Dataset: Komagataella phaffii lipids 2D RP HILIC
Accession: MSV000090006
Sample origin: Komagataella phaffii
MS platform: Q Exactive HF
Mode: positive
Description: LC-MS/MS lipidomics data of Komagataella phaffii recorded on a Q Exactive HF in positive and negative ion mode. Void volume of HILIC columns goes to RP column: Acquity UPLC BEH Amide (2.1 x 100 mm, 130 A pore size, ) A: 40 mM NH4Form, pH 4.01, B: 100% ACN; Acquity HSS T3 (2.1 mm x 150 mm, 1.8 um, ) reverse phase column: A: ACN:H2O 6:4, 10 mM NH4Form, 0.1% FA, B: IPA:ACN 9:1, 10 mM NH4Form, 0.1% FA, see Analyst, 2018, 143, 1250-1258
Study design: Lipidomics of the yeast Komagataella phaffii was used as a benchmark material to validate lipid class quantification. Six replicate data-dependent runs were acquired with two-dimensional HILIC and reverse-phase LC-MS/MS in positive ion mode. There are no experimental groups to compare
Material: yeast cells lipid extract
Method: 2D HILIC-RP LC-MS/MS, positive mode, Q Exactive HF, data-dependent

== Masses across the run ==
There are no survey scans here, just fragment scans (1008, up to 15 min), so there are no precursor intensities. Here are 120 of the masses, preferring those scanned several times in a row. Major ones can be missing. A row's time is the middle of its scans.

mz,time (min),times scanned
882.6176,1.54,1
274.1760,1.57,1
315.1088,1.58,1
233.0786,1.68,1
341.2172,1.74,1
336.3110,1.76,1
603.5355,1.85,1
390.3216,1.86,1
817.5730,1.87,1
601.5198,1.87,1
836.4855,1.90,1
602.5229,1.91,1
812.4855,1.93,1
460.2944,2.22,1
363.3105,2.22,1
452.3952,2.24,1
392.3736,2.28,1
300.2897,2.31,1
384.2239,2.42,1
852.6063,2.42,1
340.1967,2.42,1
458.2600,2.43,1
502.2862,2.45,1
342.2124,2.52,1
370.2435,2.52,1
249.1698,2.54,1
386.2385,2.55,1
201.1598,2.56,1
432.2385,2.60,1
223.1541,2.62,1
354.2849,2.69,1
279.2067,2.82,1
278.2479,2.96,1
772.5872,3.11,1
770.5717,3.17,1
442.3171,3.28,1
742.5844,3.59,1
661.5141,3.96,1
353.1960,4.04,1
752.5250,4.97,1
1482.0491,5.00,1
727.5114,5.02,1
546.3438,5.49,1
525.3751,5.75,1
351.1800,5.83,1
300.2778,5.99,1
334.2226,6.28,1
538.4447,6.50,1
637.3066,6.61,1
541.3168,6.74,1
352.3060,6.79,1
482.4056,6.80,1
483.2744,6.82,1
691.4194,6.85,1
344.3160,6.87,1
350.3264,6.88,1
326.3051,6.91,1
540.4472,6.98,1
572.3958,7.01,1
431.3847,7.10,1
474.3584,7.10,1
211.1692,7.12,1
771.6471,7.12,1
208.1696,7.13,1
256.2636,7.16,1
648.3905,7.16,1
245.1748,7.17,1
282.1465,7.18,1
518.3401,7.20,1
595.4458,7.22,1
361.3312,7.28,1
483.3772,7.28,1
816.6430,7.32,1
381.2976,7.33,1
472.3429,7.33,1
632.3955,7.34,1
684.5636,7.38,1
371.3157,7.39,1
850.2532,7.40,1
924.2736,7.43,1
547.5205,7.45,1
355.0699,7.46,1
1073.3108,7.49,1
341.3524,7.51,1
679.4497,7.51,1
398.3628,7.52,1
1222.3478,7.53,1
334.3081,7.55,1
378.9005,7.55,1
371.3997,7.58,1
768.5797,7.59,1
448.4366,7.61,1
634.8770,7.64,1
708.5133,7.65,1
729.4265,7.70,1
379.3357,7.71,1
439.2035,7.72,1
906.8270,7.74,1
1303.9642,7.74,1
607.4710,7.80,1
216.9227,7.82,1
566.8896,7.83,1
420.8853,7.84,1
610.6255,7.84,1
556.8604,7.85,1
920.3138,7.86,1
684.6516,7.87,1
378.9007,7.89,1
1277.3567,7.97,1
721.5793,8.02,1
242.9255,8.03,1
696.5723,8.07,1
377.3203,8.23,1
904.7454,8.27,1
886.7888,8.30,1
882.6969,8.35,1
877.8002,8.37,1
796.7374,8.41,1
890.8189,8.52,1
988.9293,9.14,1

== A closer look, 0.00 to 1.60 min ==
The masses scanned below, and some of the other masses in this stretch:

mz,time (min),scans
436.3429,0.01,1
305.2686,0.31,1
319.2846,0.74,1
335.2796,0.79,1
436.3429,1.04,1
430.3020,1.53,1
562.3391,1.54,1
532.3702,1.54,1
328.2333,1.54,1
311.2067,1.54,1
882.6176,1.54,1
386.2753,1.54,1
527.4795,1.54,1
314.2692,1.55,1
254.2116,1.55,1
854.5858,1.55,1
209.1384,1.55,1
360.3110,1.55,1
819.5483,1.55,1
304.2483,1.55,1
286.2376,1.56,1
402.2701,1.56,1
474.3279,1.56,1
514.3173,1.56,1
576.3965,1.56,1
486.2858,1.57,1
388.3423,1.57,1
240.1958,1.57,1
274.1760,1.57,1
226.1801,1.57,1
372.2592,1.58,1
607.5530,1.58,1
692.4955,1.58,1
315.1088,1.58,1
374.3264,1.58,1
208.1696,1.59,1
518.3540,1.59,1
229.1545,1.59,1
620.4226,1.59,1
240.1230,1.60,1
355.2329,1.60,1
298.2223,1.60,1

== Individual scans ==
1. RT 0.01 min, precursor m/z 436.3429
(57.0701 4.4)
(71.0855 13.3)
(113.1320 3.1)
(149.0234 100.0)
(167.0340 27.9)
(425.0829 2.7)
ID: Ion C26H46NO4+, likely [M+NH4]+ of C26H42O4; structure open. Confidence 0.93. Class: Benzene and substituted derivatives.
Peak formulas, by exact mass: m/z 57.0701 C4H9+ | m/z 71.0855 C5H11+ | m/z 149.0234 C8H5O3+ | m/z 167.0340 C8H7O4+
Chance of each structure for C26H42O4 [M+NH4]+: Dinonyl phthalate, CCCCCCCCCOC(=O)c1ccccc1C(=O)OCCCCCCCCC 11% | Octyl decyl phthalate, CCCCCCCCCCOC(=O)c1ccccc1C(=O)OCCCCCCCC 5% | 1-O-heptyl 2-O-undecyl benzene-1,2-dicarboxylate, CCCCCCCCCCCOC(=O)c1ccccc1C(=O)OCCCCCCC 4% | bis(2-ethylheptyl) benzene-1,2-dicarboxylate, CCCCCC(CC)COC(=O)c1ccccc1C(=O)OCC(CC)CCCCC 3% | none of these 77%

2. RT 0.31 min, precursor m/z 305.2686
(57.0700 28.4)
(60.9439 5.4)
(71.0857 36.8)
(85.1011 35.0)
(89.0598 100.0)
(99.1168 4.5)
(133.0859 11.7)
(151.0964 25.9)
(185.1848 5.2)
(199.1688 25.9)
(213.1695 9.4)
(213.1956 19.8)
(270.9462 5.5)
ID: [M+H]+ of C17H36O4; a weak lead is 2-[2-(2-undecoxyethoxy)ethoxy]ethanol, CCCCCCCCCCCOCCOCCOCCO or something close to it. Confidence 0.52.
Peak formulas, by exact mass: m/z 57.0700 C4H9+ | m/z 71.0857 C5H11+ | m/z 85.1011 C6H13+ | m/z 99.1168 C7H15+ | m/z 151.0964 C6H15O4+ (C11H22 lost)
Chance of each structure for C17H36O4 [M+H]+: 2-[2-(2-undecoxyethoxy)ethoxy]ethanol, CCCCCCCCCCCOCCOCCOCCO 50% | 2-[2-[2-(2-methyldecoxy)ethoxy]ethoxy]ethanol, CCCCCCCCC(C)COCCOCCOCCO 4% | none of these 46%

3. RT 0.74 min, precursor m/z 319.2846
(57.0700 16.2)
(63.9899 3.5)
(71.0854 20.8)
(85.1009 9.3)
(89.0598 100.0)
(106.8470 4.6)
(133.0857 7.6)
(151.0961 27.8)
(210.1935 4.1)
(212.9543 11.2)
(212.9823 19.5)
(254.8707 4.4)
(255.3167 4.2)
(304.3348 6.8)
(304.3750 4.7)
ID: C18H38O4, [M+H]+: Triethylene Glycol Monododecyl Ether or an isomer (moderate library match). CCCCCCCCCCCCOCCOCCOCCO The spectrum does not place double bonds or branches.
Peak formulas, by exact mass: m/z 57.0700 C4H9+ | m/z 71.0854 C5H11+ | m/z 85.1009 C6H13+ | m/z 151.0961 C6H15O4+ (C12H24 lost)

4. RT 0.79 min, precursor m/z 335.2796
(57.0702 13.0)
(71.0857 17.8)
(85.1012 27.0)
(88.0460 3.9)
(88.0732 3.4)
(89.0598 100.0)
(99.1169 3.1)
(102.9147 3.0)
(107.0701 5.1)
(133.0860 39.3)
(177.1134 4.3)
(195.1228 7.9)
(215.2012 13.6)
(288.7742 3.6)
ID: Ion C18H39O5+, likely [M+H]+ of C18H38O5; structure open. Confidence 0.98.
Peak formulas, by exact mass: m/z 57.0702 C4H9+ | m/z 71.0857 C5H11+ | m/z 85.1012 C6H13+ | m/z 107.0701 C4H11O3+ | m/z 195.1228 C8H19O5+ (C10H20 lost) | m/z 215.2012 C13H27O2+ (C5H12O3 lost)
Chance of each structure for C18H38O5 [M+H]+: 2-[2-[2-(2-decoxyethoxy)ethoxy]ethoxy]ethanol, CCCCCCCCCCOCCOCCOCCOCCO 54% | none of these 46%

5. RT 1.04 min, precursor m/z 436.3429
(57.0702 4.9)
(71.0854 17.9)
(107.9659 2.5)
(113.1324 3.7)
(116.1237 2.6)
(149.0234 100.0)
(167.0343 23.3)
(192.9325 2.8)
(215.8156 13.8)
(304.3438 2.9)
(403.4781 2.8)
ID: Ion C26H46NO4+, likely [M+NH4]+ of C26H42O4; structure open. Confidence 0.92. Class: Benzene and substituted derivatives.
Peak formulas, by exact mass: m/z 57.0702 C4H9+ | m/z 71.0854 C5H11+ | m/z 149.0234 C8H5O3+ | m/z 167.0343 C8H7O4+
Chance of each structure for C26H42O4 [M+NH4]+: Dinonyl phthalate, CCCCCCCCCOC(=O)c1ccccc1C(=O)OCCCCCCCCC 11% | Octyl decyl phthalate, CCCCCCCCCCOC(=O)c1ccccc1C(=O)OCCCCCCCC 5% | 1-O-heptyl 2-O-undecyl benzene-1,2-dicarboxylate, CCCCCCCCCCCOC(=O)c1ccccc1C(=O)OCCCCCCC 4% | bis(2-ethylheptyl) benzene-1,2-dicarboxylate, CCCCCC(CC)COC(=O)c1ccccc1C(=O)OCC(CC)CCCCC 3% | none of these 77%

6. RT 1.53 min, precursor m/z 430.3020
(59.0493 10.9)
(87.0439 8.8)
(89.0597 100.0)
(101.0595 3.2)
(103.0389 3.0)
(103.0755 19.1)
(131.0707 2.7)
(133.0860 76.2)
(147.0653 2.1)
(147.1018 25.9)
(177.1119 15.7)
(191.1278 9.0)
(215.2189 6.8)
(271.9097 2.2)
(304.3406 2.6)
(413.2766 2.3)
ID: Ion C19H44NO9+, likely [M+NH4]+ of C19H40O9; structure open. Confidence 0.99. Class: Organooxygen compounds.
Peak formulas, by exact mass: m/z 59.0493 C3H7O+ | m/z 87.0439 C4H7O2+ | m/z 89.0597 C4H9O2+ | m/z 103.0755 C5H11O2+ | m/z 133.0860 C6H13O3+ | m/z 147.1018 C7H15O3+ | m/z 177.1119 C8H17O4+ | m/z 191.1278 C9H19O4+

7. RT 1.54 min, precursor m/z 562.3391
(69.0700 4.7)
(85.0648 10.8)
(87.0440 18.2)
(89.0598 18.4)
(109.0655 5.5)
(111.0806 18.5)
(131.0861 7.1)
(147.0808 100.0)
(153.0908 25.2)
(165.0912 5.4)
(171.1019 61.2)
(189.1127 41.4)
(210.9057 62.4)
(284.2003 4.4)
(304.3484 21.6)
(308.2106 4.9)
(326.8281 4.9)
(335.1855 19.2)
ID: Small ions: 171.1019 C9H15O3+, 131.0861 C10H11+, 111.0806 C7H11O+, 109.0655 C7H9O+, 89.0598 C4H9O2+, 87.0440 C4H7O2+, 85.0648 C5H9O+. Possible markers: 89.0598 (polyethylene glycol unit).

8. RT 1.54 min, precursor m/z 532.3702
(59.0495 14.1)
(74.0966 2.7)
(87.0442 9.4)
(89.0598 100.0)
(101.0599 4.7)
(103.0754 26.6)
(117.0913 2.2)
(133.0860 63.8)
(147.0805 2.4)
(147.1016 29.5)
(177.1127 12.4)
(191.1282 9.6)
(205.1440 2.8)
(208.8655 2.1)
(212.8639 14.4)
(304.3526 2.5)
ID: Ion C24H54NO11+, likely [M+NH4]+ of C24H50O11; structure open. Confidence 0.89. Class: Organooxygen compounds.
Peak formulas, by exact mass: m/z 59.0495 C3H7O+ | m/z 87.0442 C4H7O2+ | m/z 89.0598 C4H9O2+ | m/z 101.0599 C5H9O2+ | m/z 103.0754 C5H11O2+ | m/z 133.0860 C6H13O3+ | m/z 147.1016 C7H15O3+ | m/z 177.1127 C8H17O4+ | m/z 191.1282 C9H19O4+
Chance of each structure for C24H50O11 [M+NH4]+: COCCOCCOCCOCCOCCOCCOCCOCCOCCOCCOC(C)C 17% | none of these 83%

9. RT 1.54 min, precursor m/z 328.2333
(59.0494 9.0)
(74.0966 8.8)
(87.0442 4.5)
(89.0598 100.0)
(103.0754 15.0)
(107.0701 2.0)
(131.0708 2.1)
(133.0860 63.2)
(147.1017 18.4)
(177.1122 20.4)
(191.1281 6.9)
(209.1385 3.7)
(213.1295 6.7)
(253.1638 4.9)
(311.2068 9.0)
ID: Ion C14H34NO7+, likely [M+NH4]+ of C14H30O7; structure open. Confidence 0.98. Class: Organooxygen compounds.
Peak formulas, by exact mass: m/z 59.0494 C3H7O+ | m/z 87.0442 C4H7O2+ | m/z 89.0598 C4H9O2+ | m/z 103.0754 C5H11O2+ | m/z 133.0860 C6H13O3+ | m/z 147.1017 C7H15O3+ | m/z 177.1122 C8H17O4+ | m/z 253.1638 C11H25O6+ (C3H9NO lost) | m/z 311.2068 C14H31O7+ (NH3 lost)
Chance of each structure for C14H30O7 [M+NH4]+: OCCCOCCOCCOCCOCCOCCCO 10% | OCCCOCCCOCCOCCOCCOCCO (in silico) 5% | CC(O)COC(C)COCCOCCOCCOCCO (in silico) 4% | none of these 81%

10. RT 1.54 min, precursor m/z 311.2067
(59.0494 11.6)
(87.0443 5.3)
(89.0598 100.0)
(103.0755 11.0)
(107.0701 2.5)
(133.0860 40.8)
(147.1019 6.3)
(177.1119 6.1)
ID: Elutes with scan 9, and together they fit one molecule, C14H30O7, as [M+NH4]+ there and [M+H]+ here. The ion is then C14H31O7+.
Peak formulas, by exact mass: m/z 59.0494 C3H7O+ | m/z 87.0443 C4H7O2+ | m/z 89.0598 C4H9O2+ | m/z 103.0755 C5H11O2+ | m/z 133.0860 C6H13O3+ (C8H18O4 lost) | m/z 147.1019 C7H15O3+ (C7H16O4 lost) | m/z 177.1119 C8H17O4+ (C6H14O3 lost)
Chance of each structure for C14H30O7 [M+H]+: CC(O)COC(C)COCCOCCOCCOCCO (in silico) 8% | CC(CO)OCC(C)OCCOCCOCCOCCO (in silico) 7% | CC(O)COCCOCCOCCOCCOCC(C)O (in silico) 3% | none of these 82%

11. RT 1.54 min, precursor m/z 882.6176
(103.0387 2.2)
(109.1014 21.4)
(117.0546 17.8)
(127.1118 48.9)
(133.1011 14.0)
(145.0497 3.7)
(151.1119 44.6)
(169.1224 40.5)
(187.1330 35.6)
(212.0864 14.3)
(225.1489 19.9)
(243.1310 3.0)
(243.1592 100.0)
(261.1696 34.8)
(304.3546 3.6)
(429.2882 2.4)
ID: Small ions: 169.1224 C10H17O2+, 151.1119 C10H15O+, 133.1011 C10H13+, 127.1118 C8H15O+, 117.0546 C5H9O3+, 109.1014 C8H13+.

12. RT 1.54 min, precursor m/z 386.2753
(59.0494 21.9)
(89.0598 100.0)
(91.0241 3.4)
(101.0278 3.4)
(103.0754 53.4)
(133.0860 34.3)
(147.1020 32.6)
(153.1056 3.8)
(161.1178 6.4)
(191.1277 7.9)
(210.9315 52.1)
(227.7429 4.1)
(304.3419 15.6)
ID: Ion C17H40NO8+, likely [M+NH4]+ of C17H36O8; structure open. Confidence 0.95. Class: Organooxygen compounds.
Peak formulas, by exact mass: m/z 59.0494 C3H7O+ | m/z 89.0598 C4H9O2+ | m/z 103.0754 C5H11O2+ | m/z 133.0860 C6H13O3+ | m/z 147.1020 C7H15O3+ | m/z 161.1178 C8H17O3+ | m/z 191.1277 C9H19O4+

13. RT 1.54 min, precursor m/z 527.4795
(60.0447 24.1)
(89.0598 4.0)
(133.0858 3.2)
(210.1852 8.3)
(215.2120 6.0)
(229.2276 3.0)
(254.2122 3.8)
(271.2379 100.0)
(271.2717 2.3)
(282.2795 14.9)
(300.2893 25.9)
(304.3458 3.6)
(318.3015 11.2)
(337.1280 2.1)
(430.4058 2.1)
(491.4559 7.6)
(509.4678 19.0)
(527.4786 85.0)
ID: Ion C31H63N2O4+, likely [M+H]+ of C31H62N2O4; structure open. Confidence 0.74.
Peak formulas, by exact mass: m/z 60.0447 C2H6NO+ | m/z 210.1852 C13H24NO+ | m/z 215.2120 C12H27N2O+ | m/z 271.2379 C15H31N2O2+ | m/z 282.2795 C18H36NO+ | m/z 300.2893 C18H38NO2+ | m/z 318.3015 C18H40NO3+ | m/z 491.4559 C31H59N2O2+ (2 H2O lost) | m/z 509.4678 C31H61N2O3+ (H2O lost) | m/z 527.4786 C31H63N2O4+ precursor

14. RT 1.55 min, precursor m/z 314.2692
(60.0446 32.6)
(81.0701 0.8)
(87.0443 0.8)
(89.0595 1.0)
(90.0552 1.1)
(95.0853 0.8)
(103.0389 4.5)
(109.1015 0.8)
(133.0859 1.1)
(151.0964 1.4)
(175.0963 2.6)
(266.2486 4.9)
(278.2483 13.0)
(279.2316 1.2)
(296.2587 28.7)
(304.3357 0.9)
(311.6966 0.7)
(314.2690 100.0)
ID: [M+H]+ of C18H35NO3; a weak lead is Prosopinine, CCC(=O)CCCCCCCCCC1CCC(O)C(CO)N1 or something close to it. Confidence 0.67.
Peak formulas, by exact mass: m/z 60.0446 C2H6NO+ | m/z 103.0389 C4H7O3+ | m/z 266.2486 C17H32NO+ (CH4O2 lost) | m/z 278.2483 C18H32NO+ (2 H2O lost) | m/z 296.2587 C18H34NO2+ (H2O lost) | m/z 314.2690 C18H36NO3+ precursor
Chance of each structure for C18H35NO3 [M+H]+: Prosopinine, CCC(=O)CCCCCCCCCC1CCC(O)C(CO)N1 44% | 12-[5-hydroxy-6-(hydroxymethyl)piperidin-2-yl]dodecan-6-one, CCCCCC(=O)CCCCCCC1CCC(O)C(CO)N1 9% | 12-[5-hydroxy-6-(hydroxymethyl)piperidin-2-yl]dodecan-2-one, CC(=O)CCCCCCCCCCC1CCC(O)C(CO)N1 8% | 3-hydroxy-2-hydroxymethyl-6-(8-oxododecyl)piperidine, CCCCC(=O)CCCCCCCC1CCC(O)C(CO)N1 5% | none of these 34%

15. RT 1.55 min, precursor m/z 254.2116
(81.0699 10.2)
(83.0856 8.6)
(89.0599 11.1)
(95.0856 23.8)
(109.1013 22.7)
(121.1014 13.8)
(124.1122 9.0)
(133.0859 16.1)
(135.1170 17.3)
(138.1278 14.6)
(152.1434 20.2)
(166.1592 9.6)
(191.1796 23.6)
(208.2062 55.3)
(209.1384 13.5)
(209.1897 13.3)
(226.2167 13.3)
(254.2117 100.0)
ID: Composition C15H28NO2+; not identified further. Confidence 0.99.
Peak formulas, by exact mass: m/z 81.0699 C6H9+ (C9H19NO2 lost) | m/z 83.0856 C6H11+ (C9H17NO2 lost) | m/z 95.0856 C7H11+ (C8H17NO2 lost) | m/z 109.1013 C8H13+ (C7H15NO2 lost) | m/z 121.1014 C9H13+ (C6H15NO2 lost) | m/z 124.1122 C8H14N+ (C7H14O2 lost) | m/z 135.1170 C10H15+ (C5H13NO2 lost) | m/z 138.1278 C9H16N+ (C6H12O2 lost) | m/z 152.1434 C10H18N+ (C5H10O2 lost) | m/z 166.1592 C11H20N+ (C4H8O2 lost) | m/z 191.1796 C14H23+ (CH5NO2 lost) | m/z 208.2062 C14H26N+ (CH2O2 lost) | m/z 209.1897 C14H25O+ (CH3NO lost) | m/z 226.2167 C14H28NO+ (CO lost) | m/z 254.2117 C15H28NO2+ precursor

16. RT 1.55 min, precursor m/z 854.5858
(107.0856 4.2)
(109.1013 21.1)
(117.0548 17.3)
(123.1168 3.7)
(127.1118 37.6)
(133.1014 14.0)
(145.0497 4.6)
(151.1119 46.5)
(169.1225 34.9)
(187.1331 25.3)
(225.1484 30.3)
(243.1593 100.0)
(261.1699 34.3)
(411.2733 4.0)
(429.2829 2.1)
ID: Small ions: 169.1225 C10H17O2+, 151.1119 C10H15O+, 133.1014 C10H13+, 127.1118 C8H15O+, 117.0548 C5H9O3+, 109.1013 C8H13+.

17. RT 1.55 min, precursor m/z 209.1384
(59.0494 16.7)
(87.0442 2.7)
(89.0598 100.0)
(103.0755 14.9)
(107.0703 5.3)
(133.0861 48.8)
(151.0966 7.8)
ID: Composition C9H21O5+; not identified further. Confidence 1.00.
Peak formulas, by exact mass: m/z 59.0494 C3H7O+ (C6H14O4 lost) | m/z 89.0598 C4H9O2+ (C5H12O3 lost) | m/z 103.0755 C5H11O2+ (C4H10O3 lost) | m/z 107.0703 C4H11O3+ (C5H10O2 lost) | m/z 133.0861 C6H13O3+ (C3H8O2 lost) | m/z 151.0966 C6H15O4+ (C3H6O lost)

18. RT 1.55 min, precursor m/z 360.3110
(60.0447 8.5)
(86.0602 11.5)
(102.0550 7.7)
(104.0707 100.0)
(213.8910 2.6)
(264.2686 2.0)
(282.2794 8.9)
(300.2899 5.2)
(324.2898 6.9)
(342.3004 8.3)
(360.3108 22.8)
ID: Ion C20H42NO4+, likely [M+H]+ of C20H41NO4; structure open. Confidence 0.88.
Peak formulas, by exact mass: m/z 60.0447 C2H6NO+ | m/z 86.0602 C4H8NO+ | m/z 102.0550 C4H8NO2+ | m/z 104.0707 C4H10NO2+ | m/z 282.2794 C18H36NO+ (C2H6O3 lost) | m/z 300.2899 C18H38NO2+ (C2H4O2 lost) | m/z 324.2898 C20H38NO2+ (2 H2O lost) | m/z 342.3004 C20H40NO3+ (H2O lost) | m/z 360.3108 C20H42NO4+ precursor

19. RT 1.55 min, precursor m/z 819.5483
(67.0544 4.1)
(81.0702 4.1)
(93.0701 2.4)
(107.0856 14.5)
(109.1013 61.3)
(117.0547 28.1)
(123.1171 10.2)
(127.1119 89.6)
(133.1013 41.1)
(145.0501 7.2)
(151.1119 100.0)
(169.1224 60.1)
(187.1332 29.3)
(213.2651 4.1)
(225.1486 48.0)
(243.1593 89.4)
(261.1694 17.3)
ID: Small ions: 169.1224 C10H17O2+, 151.1119 C10H15O+, 133.1013 C10H13+, 127.1119 C8H15O+, 123.1171 C9H15+, 117.0547 C5H9O3+, 109.1013 C8H13+, 107.0856 C8H11+.

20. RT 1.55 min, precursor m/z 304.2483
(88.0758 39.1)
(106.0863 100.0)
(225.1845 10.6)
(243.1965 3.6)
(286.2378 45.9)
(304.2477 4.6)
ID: Ion C16H34NO4+, likely [M+H]+ of C16H33NO4; structure open. Confidence 0.99. Class: Fatty Acyls.
Peak formulas, by exact mass: m/z 88.0758 C4H10NO+ | m/z 106.0863 C4H12NO2+ (C12H22O2 lost) | m/z 225.1845 C14H25O2+ | m/z 286.2378 C16H32NO3+ (H2O lost) | m/z 304.2477 C16H34NO4+ precursor
Chance of each structure for C16H33NO4 [M+H]+: O=C(CCCCCCCCCCCO)N(CCO)CCO (in silico) 11% | O=C(CCCCCCCCCCCO)OCCNCCO (in silico) 3% | none of these 86%

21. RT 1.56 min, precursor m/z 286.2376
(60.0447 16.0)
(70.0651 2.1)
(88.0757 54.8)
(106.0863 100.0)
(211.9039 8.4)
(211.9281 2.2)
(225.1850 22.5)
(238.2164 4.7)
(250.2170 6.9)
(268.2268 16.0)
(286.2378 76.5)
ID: Appears at about the same time as scan 20, and the two masses fit one molecule, C16H33NO4, as [M+H]+ there and [M+H-H2O]+ here. That would make the ion C16H32NO3+.
Peak formulas, by exact mass: m/z 60.0447 C2H6NO+ | m/z 88.0757 C4H10NO+ (C12H22O2 lost) | m/z 106.0863 C4H12NO2+ (C12H20O lost) | m/z 225.1850 C14H25O2+ (C2H7NO lost) | m/z 238.2164 C15H28NO+ (CH4O2 lost) | m/z 250.2170 C16H28NO+ (2 H2O lost) | m/z 268.2268 C16H30NO2+ (H2O lost) | m/z 286.2378 C16H32NO3+ precursor

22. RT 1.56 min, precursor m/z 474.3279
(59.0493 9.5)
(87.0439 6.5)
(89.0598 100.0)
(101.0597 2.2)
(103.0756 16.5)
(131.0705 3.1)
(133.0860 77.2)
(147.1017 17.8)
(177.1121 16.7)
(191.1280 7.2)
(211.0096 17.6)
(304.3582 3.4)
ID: Ion C21H48NO10+, likely [M+NH4]+ of C21H44O10; structure open. Confidence 0.99. Class: Organooxygen compounds.
Peak formulas, by exact mass: m/z 59.0493 C3H7O+ | m/z 87.0439 C4H7O2+ | m/z 89.0598 C4H9O2+ | m/z 103.0756 C5H11O2+ | m/z 133.0860 C6H13O3+ | m/z 147.1017 C7H15O3+ | m/z 177.1121 C8H17O4+ | m/z 191.1280 C9H19O4+
Chance of each structure for C21H44O10 [M+NH4]+: CCOCCOCCOCCOCCOCCOCCOCCOCCOCCOC 12% | none of these 88%

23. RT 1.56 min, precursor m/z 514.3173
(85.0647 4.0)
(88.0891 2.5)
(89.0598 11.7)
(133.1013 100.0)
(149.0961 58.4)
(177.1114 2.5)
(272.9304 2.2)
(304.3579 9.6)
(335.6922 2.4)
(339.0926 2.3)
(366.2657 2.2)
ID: Formula candidates: C30H44NO6+ 0.81. If C30H44NO6+: fragment formulas: 149.0961 C10H13O+, 133.1013 C10H13+, 85.0647 C5H9O+.

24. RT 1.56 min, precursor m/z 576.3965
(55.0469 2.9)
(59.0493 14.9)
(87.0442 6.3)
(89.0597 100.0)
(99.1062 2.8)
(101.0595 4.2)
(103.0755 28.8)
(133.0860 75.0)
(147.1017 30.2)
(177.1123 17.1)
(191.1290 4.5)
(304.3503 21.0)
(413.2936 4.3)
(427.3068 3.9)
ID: Ion C26H58NO12+, likely [M+NH4]+ of C26H54O12; structure open. Confidence 0.97.
Peak formulas, by exact mass: m/z 59.0493 C3H7O+ | m/z 87.0442 C4H7O2+ | m/z 89.0597 C4H9O2+ | m/z 101.0595 C5H9O2+ | m/z 103.0755 C5H11O2+ | m/z 133.0860 C6H13O3+ | m/z 147.1017 C7H15O3+ | m/z 177.1123 C8H17O4+
Chance of each structure for C26H54O12 [M+NH4]+: COCCOCCOCCOCCOCCOCCOCCOCCOCCOCCOCCOC(C)C 21% | CCCOCCOCCOCCOCCOCCOCCOCCOCCOCCOCCOCCOC 9% | CCCOCCOCCOCCOCC(COCCOCCOCCOC)OCCOCCOCCOC 4% | none of these 66%

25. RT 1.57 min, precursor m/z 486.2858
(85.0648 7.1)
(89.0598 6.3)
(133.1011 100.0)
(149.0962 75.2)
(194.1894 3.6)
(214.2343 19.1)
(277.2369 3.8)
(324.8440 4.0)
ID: Formula candidates: C28H40NO6+ 0.73. If C28H40NO6+: assigned product ions: 149.0962 C10H13O+, 133.1011 C10H13+, 85.0648 C5H9O+.

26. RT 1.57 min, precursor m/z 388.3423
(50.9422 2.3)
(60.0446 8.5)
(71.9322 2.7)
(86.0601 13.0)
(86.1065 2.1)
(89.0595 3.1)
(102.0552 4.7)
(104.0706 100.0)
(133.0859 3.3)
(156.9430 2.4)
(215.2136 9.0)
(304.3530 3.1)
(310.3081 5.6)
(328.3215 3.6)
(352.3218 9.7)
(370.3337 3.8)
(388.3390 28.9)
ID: Ion C22H46NO4+, likely [M+H]+ of C22H45NO4; structure open. Confidence 0.75.
Peak formulas, by exact mass: m/z 60.0446 C2H6NO+ | m/z 86.0601 C4H8NO+ | m/z 102.0552 C4H8NO2+ | m/z 104.0706 C4H10NO2+ | m/z 352.3218 C22H42NO2+ (2 H2O lost) | m/z 388.3390 C22H46NO4+ precursor

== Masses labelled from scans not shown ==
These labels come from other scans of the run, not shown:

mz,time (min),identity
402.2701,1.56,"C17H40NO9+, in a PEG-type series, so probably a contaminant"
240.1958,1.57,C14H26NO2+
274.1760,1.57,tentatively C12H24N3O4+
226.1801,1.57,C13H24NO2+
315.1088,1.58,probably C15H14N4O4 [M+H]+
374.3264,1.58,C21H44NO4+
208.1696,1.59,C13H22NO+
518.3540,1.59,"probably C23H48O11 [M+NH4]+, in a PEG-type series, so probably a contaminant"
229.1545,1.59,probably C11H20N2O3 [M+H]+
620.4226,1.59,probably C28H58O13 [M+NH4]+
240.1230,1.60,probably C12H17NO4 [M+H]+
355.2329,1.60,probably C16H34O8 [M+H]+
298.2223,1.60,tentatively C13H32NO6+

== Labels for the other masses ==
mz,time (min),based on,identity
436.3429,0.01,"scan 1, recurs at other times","probably C26H42O4 [M+NH4]+ (perhaps background, or a peak's tail)"
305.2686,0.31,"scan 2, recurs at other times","tentatively 2-[2-(2-undecoxyethoxy)ethoxy]ethanol or an isomer, C17H36O4 [M+H]+, usually a lab contaminant (perhaps background, or a peak's tail)"
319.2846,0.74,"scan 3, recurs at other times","tentatively Triethylene Glycol Monododecyl Ether or an isomer, C18H38O4 [M+H]+, usually a lab contaminant (perhaps background, or a peak's tail)"
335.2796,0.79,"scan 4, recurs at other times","probably C18H38O5 [M+H]+ (perhaps background, or a peak's tail)"
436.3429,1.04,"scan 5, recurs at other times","probably C26H42O4 [M+NH4]+ (perhaps background, or a peak's tail)"
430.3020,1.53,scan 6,"probably C19H40O9 [M+NH4]+, in a PEG-type series, so probably a contaminant"
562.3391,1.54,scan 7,no label
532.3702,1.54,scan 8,probably C24H50O11 [M+NH4]+
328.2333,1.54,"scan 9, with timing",probably [M+NH4]+ of the molecule that gives 311.2067 (C14H30O7)
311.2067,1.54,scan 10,probably C14H30O7 [M+H]+
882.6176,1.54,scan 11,no label
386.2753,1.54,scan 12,"probably C17H36O8 [M+NH4]+, in a PEG-type series, so probably a contaminant"
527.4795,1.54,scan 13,probably C31H62N2O4 [M+H]+
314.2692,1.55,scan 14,"tentatively Prosopinine or an isomer, C18H35NO3 [M+H]+"
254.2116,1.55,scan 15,C15H28NO2+
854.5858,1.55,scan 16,no label
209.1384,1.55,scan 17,C9H21O5+
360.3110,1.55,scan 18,probably C20H41NO4 [M+H]+
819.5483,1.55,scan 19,no label
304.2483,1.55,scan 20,probably C16H33NO4 [M+H]+
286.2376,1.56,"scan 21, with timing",probably [M+H-H2O]+ of the molecule that gives 304.2483 (C16H33NO4)
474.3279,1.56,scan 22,"probably C21H44O10 [M+NH4]+, in a PEG-type series, so probably a contaminant"
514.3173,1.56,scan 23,no label
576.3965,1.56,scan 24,probably C26H54O12 [M+NH4]+
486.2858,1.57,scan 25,no label
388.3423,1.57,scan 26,probably C22H45NO4 [M+H]+
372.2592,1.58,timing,probably [M+NH4]+ of the molecule that gives 355.2329 (C16H34O8)
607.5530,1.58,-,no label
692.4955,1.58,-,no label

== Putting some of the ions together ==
- At 1.54 min, 2 masses probably come from one molecule, C14H30O7: 311.2067 [M+H]+ and 328.2333 [M+NH4]+.
- At 1.55 min, 2 masses probably come from one molecule, C16H33NO4: 304.2483 [M+H]+ and 286.2376 [M+H-H2O]+.
- At 1.60 min, 2 masses probably come from one molecule, C16H34O8: 355.2329 [M+H]+ and 372.2592 [M+NH4]+.